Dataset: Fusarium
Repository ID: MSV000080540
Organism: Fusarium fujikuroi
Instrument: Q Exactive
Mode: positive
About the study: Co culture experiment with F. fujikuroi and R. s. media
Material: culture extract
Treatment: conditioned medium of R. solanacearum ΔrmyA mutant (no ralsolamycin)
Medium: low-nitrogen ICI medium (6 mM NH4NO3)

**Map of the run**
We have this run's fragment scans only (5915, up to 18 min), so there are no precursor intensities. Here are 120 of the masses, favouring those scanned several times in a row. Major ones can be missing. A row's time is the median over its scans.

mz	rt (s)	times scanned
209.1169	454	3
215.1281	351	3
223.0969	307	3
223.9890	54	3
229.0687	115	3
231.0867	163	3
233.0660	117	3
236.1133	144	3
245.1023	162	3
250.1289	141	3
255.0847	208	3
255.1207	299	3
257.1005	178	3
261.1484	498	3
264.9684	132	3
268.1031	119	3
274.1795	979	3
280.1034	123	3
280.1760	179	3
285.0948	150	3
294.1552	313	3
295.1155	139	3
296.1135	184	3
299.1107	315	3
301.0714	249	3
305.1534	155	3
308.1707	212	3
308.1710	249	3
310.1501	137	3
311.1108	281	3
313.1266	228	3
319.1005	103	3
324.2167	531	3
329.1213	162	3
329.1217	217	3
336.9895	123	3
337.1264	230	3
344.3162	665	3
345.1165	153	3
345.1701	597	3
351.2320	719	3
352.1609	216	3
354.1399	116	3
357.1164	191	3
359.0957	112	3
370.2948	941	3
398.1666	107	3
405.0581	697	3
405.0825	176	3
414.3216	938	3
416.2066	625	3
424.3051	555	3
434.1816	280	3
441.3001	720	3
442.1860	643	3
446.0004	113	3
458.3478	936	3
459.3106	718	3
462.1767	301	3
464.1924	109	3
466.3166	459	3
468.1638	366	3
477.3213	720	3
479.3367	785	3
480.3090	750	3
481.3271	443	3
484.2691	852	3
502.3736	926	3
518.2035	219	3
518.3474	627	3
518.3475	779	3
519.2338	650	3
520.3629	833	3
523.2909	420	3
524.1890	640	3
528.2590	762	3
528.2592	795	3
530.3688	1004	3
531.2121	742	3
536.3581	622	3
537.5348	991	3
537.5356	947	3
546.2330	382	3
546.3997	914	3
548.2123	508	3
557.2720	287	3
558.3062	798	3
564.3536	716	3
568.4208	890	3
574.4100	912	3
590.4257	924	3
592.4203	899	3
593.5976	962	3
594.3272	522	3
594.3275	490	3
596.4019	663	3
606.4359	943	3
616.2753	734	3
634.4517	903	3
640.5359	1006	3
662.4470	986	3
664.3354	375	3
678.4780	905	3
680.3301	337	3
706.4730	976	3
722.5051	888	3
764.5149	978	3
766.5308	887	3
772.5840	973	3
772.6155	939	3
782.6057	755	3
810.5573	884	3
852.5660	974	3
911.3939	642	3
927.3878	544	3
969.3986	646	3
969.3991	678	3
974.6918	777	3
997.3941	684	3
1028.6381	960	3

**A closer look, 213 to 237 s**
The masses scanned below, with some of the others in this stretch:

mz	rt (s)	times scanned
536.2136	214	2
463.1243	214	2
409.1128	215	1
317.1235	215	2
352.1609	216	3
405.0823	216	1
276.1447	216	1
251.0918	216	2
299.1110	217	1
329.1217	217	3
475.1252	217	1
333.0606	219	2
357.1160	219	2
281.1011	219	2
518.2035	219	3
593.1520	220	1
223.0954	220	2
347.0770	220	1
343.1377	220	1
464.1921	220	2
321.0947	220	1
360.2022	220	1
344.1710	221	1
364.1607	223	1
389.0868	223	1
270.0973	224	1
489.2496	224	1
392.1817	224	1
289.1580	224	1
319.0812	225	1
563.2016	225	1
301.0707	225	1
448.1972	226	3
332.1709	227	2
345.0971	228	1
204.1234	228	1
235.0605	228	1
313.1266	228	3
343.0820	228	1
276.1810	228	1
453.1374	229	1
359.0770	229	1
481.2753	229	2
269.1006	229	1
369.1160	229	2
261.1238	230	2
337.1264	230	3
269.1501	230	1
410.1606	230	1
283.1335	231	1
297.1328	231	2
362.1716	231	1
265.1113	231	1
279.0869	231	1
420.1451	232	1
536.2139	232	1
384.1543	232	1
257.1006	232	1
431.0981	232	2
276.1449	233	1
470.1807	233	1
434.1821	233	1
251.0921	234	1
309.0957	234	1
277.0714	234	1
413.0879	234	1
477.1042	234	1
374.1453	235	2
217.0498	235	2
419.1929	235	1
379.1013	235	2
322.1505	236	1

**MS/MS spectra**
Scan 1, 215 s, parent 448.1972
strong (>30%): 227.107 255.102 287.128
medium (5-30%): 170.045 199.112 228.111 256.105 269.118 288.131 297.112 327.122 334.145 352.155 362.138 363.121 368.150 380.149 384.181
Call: C23H30NO8+; most likely C23H29NO8 as [M+H]+. No structure assigned. This scan alone may not settle the call.
Assigned peaks: 384.181 = C22H26NO5+ (loss of CH2O2 + H2O) | 380.149 = C22H22NO5+ | 368.150 = C21H22NO5+ | 352.155 = C21H22NO4+ | 334.145 = C21H20NO3+ | 297.112 = C18H17O4+ | 287.128 = C17H19O4+ | 269.118 = C17H17O3+ | 255.102 = C16H15O3+ | 227.107 = C15H15O2+ | 199.112 = C14H15O+ | 170.045 = C7H8NO4+

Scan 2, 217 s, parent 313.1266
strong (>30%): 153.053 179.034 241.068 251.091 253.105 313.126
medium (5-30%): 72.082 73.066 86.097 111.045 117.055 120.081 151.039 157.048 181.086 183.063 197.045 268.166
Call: Neutral losses: C5H8O4 to 181.086. Fragments with one fitting formula: 120.081 C8H10N+, 117.055 C5H9O3+, 111.045 C6H7O2+, 86.097 C5H12N+, 73.066 C4H9O+.

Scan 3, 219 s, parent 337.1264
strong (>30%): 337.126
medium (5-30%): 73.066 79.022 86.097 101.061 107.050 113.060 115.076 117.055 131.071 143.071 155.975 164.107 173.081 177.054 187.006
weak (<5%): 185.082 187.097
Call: Fragments with one fitting formula: 143.071 C7H11O3+, 131.071 C6H11O3+, 117.055 C5H9O3+, 115.076 C6H11O2+, 113.060 C6H9O2+, 107.050 C7H7O+, 101.061 C5H9O2+, 86.097 C5H12N+.

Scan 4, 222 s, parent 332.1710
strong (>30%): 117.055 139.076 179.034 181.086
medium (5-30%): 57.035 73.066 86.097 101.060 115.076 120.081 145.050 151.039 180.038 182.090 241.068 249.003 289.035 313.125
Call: Fragments with one fitting formula: 120.081 C8H10N+, 117.055 C5H9O3+, 115.076 C6H11O2+, 101.060 C5H9O2+, 86.097 C5H12N+.

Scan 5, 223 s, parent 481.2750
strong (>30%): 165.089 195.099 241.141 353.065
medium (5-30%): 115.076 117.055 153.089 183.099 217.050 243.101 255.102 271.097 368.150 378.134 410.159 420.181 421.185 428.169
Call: Possibly a dimer of the ion at 241.141. Fragments with one fitting formula: 117.055 C5H9O3+, 115.076 C6H11O2+.

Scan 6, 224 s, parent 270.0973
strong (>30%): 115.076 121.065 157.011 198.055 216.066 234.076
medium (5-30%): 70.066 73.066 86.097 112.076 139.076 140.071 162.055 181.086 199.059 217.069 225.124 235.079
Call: C12H16NO6+; most likely C12H15NO6 as [M+H]+. No structure assigned.
Candidates for C12H15NO6 [M+H]+, with the chance of each: 2-(2,3,4,5-tetrahydroxypent-1-enylamino)benzoic acid, O=C(O)c1ccccc1NC=C(O)C(O)C(O)CO, p=0.07 | 2-[(2,3,4-trihydroxyoxolan-2-yl)methylamino]benzoic acid, O=C(O)c1ccccc1NCC1(O)OCC(O)C1O, p=0.03 | something else, p=0.90
Assigned peaks: 234.076 = C12H12NO4+ (loss of 2 H2O) | 216.066 = C12H10NO3+ (loss of 3 H2O) | 198.055 = C12H8NO2+ | 181.086 = C10H13O3+ (loss of C2H3NO3) | 162.055 = C9H8NO2+ | 140.071 = C7H10NO2+ | 139.076 = C8H11O2+ | 121.065 = C8H9O+ | 115.076 = C6H11O2+ | 112.076 = C6H10NO+ | 86.097 = C5H12N+ | 73.066 = C4H9O+ | 70.066 = C4H8N+

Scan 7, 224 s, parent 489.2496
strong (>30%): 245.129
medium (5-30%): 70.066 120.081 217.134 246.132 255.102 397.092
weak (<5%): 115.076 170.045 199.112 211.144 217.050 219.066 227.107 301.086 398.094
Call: Composition C28H33N4O4+; not identified further. Likely class: Carboxylic acids and derivatives.
Assigned peaks: 255.102 = C16H15O3+ | 245.129 = C14H17N2O2+ | 217.134 = C13H17N2O+ | 120.081 = C8H10N+ | 70.066 = C4H8N+

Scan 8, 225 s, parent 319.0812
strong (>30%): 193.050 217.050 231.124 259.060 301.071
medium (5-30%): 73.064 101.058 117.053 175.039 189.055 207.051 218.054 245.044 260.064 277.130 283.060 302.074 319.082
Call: C16H15O7+; most likely C16H14O7 as [M+H]+. No structure assigned.
Assigned peaks: 319.082 = C16H15O7+ (precursor) | 301.071 = C16H13O6+ (loss of H2O) | 283.060 = C16H11O5+ (loss of 2 H2O) | 259.060 = C14H11O5+ (loss of C2H4O2) | 245.044 = C13H9O5+ (loss of C3H6O2) | 217.050 = C12H9O4+ | 193.050 = C10H9O4+ | 189.055 = C11H9O3+ | 175.039 = C10H7O3+

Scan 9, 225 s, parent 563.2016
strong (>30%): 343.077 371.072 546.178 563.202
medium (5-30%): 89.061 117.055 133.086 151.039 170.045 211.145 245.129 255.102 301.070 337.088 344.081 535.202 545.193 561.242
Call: Neutral losses: NH3 to 546.178, H2O to 545.193. Fragments with one fitting formula: 133.086 C6H13O3+, 117.055 C5H9O3+, 89.061 C4H9O2+.

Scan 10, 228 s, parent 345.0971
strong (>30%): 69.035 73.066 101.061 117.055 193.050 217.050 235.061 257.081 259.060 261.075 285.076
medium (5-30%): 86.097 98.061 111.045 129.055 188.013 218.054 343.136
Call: Fragments with one fitting formula: 129.055 C6H9O3+, 117.055 C5H9O3+, 111.045 C6H7O2+, 101.061 C5H9O2+, 98.061 C5H8NO+, 86.097 C5H12N+.

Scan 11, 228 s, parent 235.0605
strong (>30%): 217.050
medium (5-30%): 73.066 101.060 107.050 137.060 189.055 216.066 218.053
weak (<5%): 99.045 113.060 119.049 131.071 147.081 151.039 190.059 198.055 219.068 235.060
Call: Composition C12H11O5+; not identified further.
Assigned peaks: 235.060 = C12H11O5+ (precursor) | 217.050 = C12H9O4+ (loss of H2O) | 189.055 = C11H9O3+ (loss of CH2O2) | 137.060 = C8H9O2+ (loss of C4H2O3) | 107.050 = C7H7O+

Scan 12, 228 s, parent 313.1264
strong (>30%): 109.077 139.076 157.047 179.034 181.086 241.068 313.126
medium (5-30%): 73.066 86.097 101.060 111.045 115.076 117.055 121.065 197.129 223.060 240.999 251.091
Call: Neutral losses: C5H8O4 to 181.086. Fragments with one fitting formula: 121.065 C8H9O+, 117.055 C5H9O3+, 115.076 C6H11O2+, 111.045 C6H7O2+, 109.077 C6H9N2+, 101.060 C5H9O2+, 86.097 C5H12N+, 73.066 C4H9O+.

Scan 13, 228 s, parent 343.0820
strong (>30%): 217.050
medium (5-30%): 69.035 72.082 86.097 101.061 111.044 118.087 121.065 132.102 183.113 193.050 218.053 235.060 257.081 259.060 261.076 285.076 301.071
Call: Fragments with one fitting formula: 132.102 C6H14NO2+, 121.065 C8H9O+, 118.087 C5H12NO2+, 111.044 C6H7O2+, 101.061 C5H9O2+, 86.097 C5H12N+.

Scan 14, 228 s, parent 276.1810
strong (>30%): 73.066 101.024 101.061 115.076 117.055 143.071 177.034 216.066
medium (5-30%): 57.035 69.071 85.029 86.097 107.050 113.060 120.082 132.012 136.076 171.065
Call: Fragments with one fitting formula: 143.071 C7H11O3+, 117.055 C5H9O3+, 115.076 C6H11O2+, 113.060 C6H9O2+, 101.061 C5H9O2+, 101.024 C4H5O3+, 86.097 C5H12N+, 85.029 C4H5O2+.

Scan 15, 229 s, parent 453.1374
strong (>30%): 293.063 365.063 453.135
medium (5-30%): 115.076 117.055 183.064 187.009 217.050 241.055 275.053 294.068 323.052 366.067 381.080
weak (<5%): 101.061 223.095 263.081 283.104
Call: Fragments with one fitting formula: 117.055 C5H9O3+, 115.076 C6H11O2+.

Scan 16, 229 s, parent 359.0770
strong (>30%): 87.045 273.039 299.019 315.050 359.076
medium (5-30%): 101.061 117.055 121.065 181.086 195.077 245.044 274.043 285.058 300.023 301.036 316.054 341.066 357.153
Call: Candidate ion formulas, none certain: C18H15O8+ 0.84. If C18H15O8+: peaks explained: 341.066 C18H13O7+, 315.050 C16H11O7+, 301.036 C15H9O7+, 273.039 C14H9O6+, 121.065 C8H9O+, 87.045 C4H7O2+.

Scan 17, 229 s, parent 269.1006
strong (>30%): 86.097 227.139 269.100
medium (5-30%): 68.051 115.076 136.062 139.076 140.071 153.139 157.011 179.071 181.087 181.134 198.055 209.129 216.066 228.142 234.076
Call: Fragments with one fitting formula: 136.062 C5H6N5+, 115.076 C6H11O2+, 86.097 C5H12N+.

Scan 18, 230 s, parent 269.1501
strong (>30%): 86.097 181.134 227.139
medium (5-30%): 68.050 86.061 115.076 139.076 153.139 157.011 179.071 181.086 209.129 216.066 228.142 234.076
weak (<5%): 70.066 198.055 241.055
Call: C13H21N2O4+; most likely C13H20N2O4 as [M+H]+. No structure assigned.
Candidates for C13H20N2O4 [M+H]+, with the chance of each: Nigrosporaamide B, CC(=O)OC1CC2C(=O)NC(CC(C)C)C(=O)N2C1, p=0.10 | something else, p=0.90
Assigned peaks: 227.139 = C11H19N2O3+ (loss of C2H2O) | 209.129 = C11H17N2O2+ (loss of C2H4O2) | 181.134 = C10H17N2O+ (loss of C3H4O3) | 181.086 = C10H13O3+ (loss of C3H8N2O) | 179.071 = C10H11O3+ (loss of C3H10N2O) | 153.139 = C9H17N2+ | 139.076 = C8H11O2+ | 115.076 = C6H11O2+ | 86.097 = C5H12N+ | 86.061 = C4H8NO+ | 70.066 = C4H8N+ | 68.050 = C4H6N+

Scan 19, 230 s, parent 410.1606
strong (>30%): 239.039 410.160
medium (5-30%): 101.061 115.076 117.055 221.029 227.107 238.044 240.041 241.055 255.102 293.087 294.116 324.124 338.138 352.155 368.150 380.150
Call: Fragments with one fitting formula: 117.055 C5H9O3+, 115.076 C6H11O2+, 101.061 C5H9O2+.

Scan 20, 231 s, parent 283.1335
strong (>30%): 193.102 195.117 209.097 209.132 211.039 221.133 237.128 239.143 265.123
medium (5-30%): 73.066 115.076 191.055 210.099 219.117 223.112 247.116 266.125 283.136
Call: Fragments with one fitting formula: 115.076 C6H11O2+, 73.066 C4H9O+.

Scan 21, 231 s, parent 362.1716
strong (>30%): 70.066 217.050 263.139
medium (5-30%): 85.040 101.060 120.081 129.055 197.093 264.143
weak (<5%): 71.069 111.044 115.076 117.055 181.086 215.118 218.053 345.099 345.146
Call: C18H24N3O5+; most likely C18H23N3O5 as [M+H]+. No structure assigned.
Assigned peaks: 345.146 = C18H21N2O5+ (loss of NH3) | 263.139 = C14H19N2O3+ (loss of C4H5NO2) | 217.050 = C12H9O4+ | 215.118 = C13H15N2O+ | 197.093 = C9H13N2O3+ | 129.055 = C6H9O3+ | 120.081 = C8H10N+ | 115.076 = C6H11O2+ | 101.060 = C5H9O2+ | 85.040 = C3H5N2O+ | 70.066 = C4H8N+

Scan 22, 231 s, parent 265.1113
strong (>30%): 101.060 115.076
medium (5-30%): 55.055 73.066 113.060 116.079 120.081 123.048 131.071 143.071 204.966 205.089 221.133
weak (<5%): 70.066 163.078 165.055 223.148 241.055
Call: Ion formula probably C12H17N4OS+. This spectrum alone may not be enough to confirm it. Some main peaks are unassigned, so the spectrum may be mixed.

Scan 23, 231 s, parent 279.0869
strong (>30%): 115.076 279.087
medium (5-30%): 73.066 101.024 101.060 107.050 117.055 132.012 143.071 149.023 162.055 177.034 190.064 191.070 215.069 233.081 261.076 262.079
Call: Ion C14H15O6+; neutral C14H14O6, RDBE 8; structure open.
Assigned peaks: 279.087 = C14H15O6+ (precursor) | 261.076 = C14H13O5+ (loss of H2O) | 233.081 = C13H13O4+ (loss of CH2O2) | 191.070 = C11H11O3+ (loss of C3H4O3) | 190.064 = C11H10O3+• | 149.023 = C8H5O3+ | 143.071 = C7H11O3+ | 117.055 = C5H9O3+ | 115.076 = C6H11O2+ | 107.050 = C7H7O+ | 101.060 = C5H9O2+ | 101.024 = C4H5O3+ | 73.066 = C4H9O+

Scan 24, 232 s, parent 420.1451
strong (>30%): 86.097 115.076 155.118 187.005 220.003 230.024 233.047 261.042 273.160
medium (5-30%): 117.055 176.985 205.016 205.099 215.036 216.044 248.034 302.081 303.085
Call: Fragments with one fitting formula: 117.055 C5H9O3+, 115.076 C6H11O2+, 86.097 C5H12N+.

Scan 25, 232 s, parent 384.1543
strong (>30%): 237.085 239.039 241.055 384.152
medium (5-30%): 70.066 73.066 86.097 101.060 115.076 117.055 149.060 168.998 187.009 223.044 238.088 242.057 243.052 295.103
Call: Comes out with scan 21, and together they fit one molecule, C18H23N3O5, as [M+H]+ there and [M+Na]+ here. The ion is then C18H23N3NaO5+.

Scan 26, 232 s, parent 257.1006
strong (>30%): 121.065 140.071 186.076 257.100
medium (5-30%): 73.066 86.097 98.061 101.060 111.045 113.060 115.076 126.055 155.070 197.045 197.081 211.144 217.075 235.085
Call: Neutral losses: C2H4O2 to 197.081. Fragments with one fitting formula: 140.071 C7H10NO2+, 126.055 C6H8NO2+, 121.065 C8H9O+, 115.076 C6H11O2+, 113.060 C6H9O2+, 111.045 C6H7O2+, 101.060 C5H9O2+, 98.061 C5H8NO+, 86.097 C5H12N+, 73.066 C4H9O+.

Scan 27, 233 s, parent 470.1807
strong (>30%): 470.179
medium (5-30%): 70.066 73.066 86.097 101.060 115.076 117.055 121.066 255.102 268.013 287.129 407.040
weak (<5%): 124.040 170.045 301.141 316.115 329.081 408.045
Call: Fragments with one fitting formula: 124.040 C6H6NO2+, 121.066 C8H9O+, 117.055 C5H9O3+, 115.076 C6H11O2+, 101.060 C5H9O2+, 86.097 C5H12N+, 73.066 C4H9O+.

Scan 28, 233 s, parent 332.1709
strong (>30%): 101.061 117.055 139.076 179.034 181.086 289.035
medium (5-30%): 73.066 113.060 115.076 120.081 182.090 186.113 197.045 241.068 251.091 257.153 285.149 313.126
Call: Ion formula probably C15H26NO7+. This ion alone may not settle the call.
Assigned peaks: 251.091 = C13H15O5+ | 186.113 = C9H16NO3+ | 181.086 = C10H13O3+ | 179.034 = C9H7O4+ | 139.076 = C8H11O2+ | 120.081 = C8H10N+ | 117.055 = C5H9O3+ | 115.076 = C6H11O2+ | 113.060 = C6H9O2+ | 101.061 = C5H9O2+ | 73.066 = C4H9O+

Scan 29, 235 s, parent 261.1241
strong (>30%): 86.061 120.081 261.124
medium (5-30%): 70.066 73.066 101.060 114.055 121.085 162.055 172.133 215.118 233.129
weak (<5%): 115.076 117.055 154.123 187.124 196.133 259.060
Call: C14H17N2O3+; most likely C14H16N2O3 as [M+H]+. No structure assigned. Likely class: Carboxylic acids and derivatives.
Candidates for C14H16N2O3 [M+H]+, with the chance of each: cyclo(Phe-4-Hyp), O=C1C(Cc2ccccc2)N=C(O)C2CC(O)CN12, p=0.21 | cyclo(-L-Phe-D-6-Hyp), O=C1C(Cc2ccccc2)N=C(O)C2(O)CCCN12, p=0.16 | something else, p=0.63
Assigned peaks: 261.124 = C14H17N2O3+ (precursor) | 233.129 = C13H17N2O2+ (loss of CO) | 215.118 = C13H15N2O+ (loss of CH2O2) | 187.124 = C12H15N2+ (loss of C2H2O3) | 162.055 = C9H8NO2+ (loss of C5H9NO) | 120.081 = C8H10N+ | 115.076 = C6H11O2+ | 114.055 = C5H8NO2+ | 101.060 = C5H9O2+ | 86.061 = C4H8NO+ | 73.066 = C4H9O+ | 70.066 = C4H8N+

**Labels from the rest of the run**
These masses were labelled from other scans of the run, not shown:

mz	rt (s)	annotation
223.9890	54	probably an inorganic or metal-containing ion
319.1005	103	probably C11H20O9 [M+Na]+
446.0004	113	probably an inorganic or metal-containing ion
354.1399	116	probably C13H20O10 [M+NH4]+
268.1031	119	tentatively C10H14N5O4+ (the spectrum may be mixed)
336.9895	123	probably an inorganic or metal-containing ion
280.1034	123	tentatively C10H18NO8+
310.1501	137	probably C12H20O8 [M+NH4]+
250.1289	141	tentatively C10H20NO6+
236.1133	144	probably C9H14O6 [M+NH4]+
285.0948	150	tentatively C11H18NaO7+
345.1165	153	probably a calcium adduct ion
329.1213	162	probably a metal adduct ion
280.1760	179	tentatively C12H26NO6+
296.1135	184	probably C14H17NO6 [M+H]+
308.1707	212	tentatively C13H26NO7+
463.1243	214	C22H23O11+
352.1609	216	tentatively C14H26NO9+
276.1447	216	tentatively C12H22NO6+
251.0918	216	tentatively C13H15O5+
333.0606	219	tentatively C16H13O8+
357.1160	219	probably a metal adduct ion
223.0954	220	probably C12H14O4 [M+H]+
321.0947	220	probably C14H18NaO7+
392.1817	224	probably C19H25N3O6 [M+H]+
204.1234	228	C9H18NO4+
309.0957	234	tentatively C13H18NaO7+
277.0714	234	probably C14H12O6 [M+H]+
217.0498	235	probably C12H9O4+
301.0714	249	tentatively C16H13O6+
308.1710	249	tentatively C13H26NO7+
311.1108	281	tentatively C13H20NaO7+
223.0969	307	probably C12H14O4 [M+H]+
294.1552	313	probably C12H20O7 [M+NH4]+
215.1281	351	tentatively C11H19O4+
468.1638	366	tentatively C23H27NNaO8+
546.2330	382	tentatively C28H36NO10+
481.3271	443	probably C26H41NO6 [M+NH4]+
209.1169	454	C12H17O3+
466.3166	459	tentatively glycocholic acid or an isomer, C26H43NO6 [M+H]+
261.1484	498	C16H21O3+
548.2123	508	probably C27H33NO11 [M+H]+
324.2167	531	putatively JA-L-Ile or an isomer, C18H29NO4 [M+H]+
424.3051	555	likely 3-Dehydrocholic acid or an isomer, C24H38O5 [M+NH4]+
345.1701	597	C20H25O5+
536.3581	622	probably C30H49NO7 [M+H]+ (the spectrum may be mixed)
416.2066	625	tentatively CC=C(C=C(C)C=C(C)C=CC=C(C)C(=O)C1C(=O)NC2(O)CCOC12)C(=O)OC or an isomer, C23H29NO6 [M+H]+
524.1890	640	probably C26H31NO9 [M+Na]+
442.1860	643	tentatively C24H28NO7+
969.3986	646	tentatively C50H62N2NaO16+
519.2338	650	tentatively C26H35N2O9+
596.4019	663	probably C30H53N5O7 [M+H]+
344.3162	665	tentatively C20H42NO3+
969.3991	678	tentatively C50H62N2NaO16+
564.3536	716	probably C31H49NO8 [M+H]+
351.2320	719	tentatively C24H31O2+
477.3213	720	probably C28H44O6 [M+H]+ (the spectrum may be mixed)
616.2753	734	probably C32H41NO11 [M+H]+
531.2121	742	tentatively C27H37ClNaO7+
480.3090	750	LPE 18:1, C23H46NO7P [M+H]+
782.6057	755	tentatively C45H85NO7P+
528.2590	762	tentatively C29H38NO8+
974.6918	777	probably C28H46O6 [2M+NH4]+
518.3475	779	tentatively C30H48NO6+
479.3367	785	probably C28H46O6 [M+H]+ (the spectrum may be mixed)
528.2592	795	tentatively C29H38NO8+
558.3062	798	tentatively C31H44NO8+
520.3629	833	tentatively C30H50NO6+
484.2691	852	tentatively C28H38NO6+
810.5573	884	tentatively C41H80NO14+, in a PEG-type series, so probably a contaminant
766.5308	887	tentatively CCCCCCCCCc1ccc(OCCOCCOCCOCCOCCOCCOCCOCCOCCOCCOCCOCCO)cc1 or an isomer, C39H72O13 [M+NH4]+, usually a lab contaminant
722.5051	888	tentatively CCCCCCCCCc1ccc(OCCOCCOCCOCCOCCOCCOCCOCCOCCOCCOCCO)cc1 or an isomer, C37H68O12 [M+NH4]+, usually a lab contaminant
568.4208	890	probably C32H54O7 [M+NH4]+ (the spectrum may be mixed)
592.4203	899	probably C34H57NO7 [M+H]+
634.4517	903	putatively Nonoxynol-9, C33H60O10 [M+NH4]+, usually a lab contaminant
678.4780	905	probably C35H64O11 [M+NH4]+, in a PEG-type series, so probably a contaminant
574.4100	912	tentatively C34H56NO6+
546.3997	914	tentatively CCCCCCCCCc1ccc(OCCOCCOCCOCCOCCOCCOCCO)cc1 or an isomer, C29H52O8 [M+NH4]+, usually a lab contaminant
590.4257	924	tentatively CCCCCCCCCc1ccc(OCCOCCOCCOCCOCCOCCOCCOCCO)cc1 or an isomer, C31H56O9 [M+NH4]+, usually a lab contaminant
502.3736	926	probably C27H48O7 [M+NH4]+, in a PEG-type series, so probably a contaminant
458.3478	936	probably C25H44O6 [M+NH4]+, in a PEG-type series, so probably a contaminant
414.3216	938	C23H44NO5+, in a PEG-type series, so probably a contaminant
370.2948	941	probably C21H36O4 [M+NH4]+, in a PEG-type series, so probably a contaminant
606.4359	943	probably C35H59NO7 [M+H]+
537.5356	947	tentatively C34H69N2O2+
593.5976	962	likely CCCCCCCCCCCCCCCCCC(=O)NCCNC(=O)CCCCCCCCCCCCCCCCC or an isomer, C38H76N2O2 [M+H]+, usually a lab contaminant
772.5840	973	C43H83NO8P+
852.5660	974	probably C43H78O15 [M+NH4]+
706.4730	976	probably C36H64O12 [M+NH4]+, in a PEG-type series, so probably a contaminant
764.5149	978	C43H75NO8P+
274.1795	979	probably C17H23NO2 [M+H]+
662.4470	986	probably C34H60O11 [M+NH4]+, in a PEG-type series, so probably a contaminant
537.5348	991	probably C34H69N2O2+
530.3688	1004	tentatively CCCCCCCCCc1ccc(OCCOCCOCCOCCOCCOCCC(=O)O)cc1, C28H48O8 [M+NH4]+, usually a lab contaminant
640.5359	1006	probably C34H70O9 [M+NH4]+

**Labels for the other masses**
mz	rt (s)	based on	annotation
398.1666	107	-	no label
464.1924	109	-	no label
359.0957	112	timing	probably [M+Na]+ of the molecule that gives 354.1399 (C13H20O10)
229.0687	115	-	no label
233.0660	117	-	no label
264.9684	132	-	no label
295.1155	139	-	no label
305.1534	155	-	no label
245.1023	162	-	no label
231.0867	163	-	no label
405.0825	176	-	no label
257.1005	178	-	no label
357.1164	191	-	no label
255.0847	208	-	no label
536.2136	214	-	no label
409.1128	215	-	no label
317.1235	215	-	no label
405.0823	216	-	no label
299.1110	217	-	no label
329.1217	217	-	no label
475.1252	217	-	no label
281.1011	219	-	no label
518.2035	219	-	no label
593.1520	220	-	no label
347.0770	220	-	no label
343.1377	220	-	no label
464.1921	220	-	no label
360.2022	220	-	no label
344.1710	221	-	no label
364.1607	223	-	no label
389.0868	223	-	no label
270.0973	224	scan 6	probably C12H15NO6 [M+H]+
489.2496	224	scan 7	C28H33N4O4+
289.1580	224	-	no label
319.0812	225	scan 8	probably C16H14O7 [M+H]+
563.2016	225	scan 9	no label
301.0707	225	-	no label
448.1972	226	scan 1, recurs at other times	probably C23H29NO8 [M+H]+ (perhaps background, or a peak's tail)
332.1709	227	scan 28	tentatively C15H26NO7+
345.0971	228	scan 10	no label
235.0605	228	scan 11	C12H11O5+
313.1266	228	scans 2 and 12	no label
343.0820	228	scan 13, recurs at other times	no label (perhaps background, or a peak's tail)
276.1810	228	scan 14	no label
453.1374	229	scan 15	no label
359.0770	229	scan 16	no label
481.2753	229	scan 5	no label
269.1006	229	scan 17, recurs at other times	no label (perhaps background, or a peak's tail)
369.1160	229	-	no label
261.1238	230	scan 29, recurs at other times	probably C14H16N2O3 [M+H]+ (perhaps background, or a peak's tail)
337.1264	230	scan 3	no label
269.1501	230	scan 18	probably C13H20N2O4 [M+H]+
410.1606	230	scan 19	no label
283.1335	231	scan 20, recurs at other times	no label (perhaps background, or a peak's tail)
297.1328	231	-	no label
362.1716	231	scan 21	probably C18H23N3O5 [M+H]+
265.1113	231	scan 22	tentatively C12H17N4OS+ (the spectrum may be mixed)
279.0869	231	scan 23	C14H15O6+
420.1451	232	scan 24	no label
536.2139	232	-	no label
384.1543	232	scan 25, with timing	probably [M+Na]+ of the molecule that gives 362.1716 (C18H23N3O5)
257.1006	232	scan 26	no label
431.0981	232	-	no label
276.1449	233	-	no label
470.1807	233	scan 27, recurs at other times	no label (perhaps background, or a peak's tail)
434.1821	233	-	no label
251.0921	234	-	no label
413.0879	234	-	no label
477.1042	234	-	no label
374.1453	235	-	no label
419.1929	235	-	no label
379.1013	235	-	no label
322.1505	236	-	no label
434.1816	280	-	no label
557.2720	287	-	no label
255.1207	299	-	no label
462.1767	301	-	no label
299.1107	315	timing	probably [M+Na]+ of the molecule that gives 294.1552 (C12H20O7)
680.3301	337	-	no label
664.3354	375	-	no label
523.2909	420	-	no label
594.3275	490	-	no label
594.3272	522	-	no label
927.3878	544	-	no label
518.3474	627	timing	probably [M+H-H2O]+ of the molecule that gives 536.3581 (C30H49NO7)
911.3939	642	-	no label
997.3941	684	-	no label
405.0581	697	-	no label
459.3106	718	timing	probably [M+H-H2O]+ of the molecule that gives 477.3213 (C28H44O6)
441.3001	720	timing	probably [M+H-2H2O]+ of the molecule that gives 477.3213 (C28H44O6)
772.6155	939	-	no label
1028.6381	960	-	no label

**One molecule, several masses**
- At 116 s, 2 masses probably come from one molecule, C13H20O10: 354.1399 [M+NH4]+ and 359.0957 [M+Na]+.
- At 231 s, 2 masses probably come from one molecule, C18H23N3O5: 362.1716 [M+H]+ and 384.1543 [M+Na]+.
- At 313 s, 2 masses probably come from one molecule, C12H20O7: 294.1552 [M+NH4]+ and 299.1107 [M+Na]+.
- At 622 s, 2 masses probably come from one molecule, C30H49NO7: 536.3581 [M+H]+ and 518.3474 [M+H-H2O]+.
- At 720 s, 3 masses probably come from one molecule, C28H44O6: 477.3213 [M+H]+, 459.3106 [M+H-H2O]+ and 441.3001 [M+H-2H2O]+.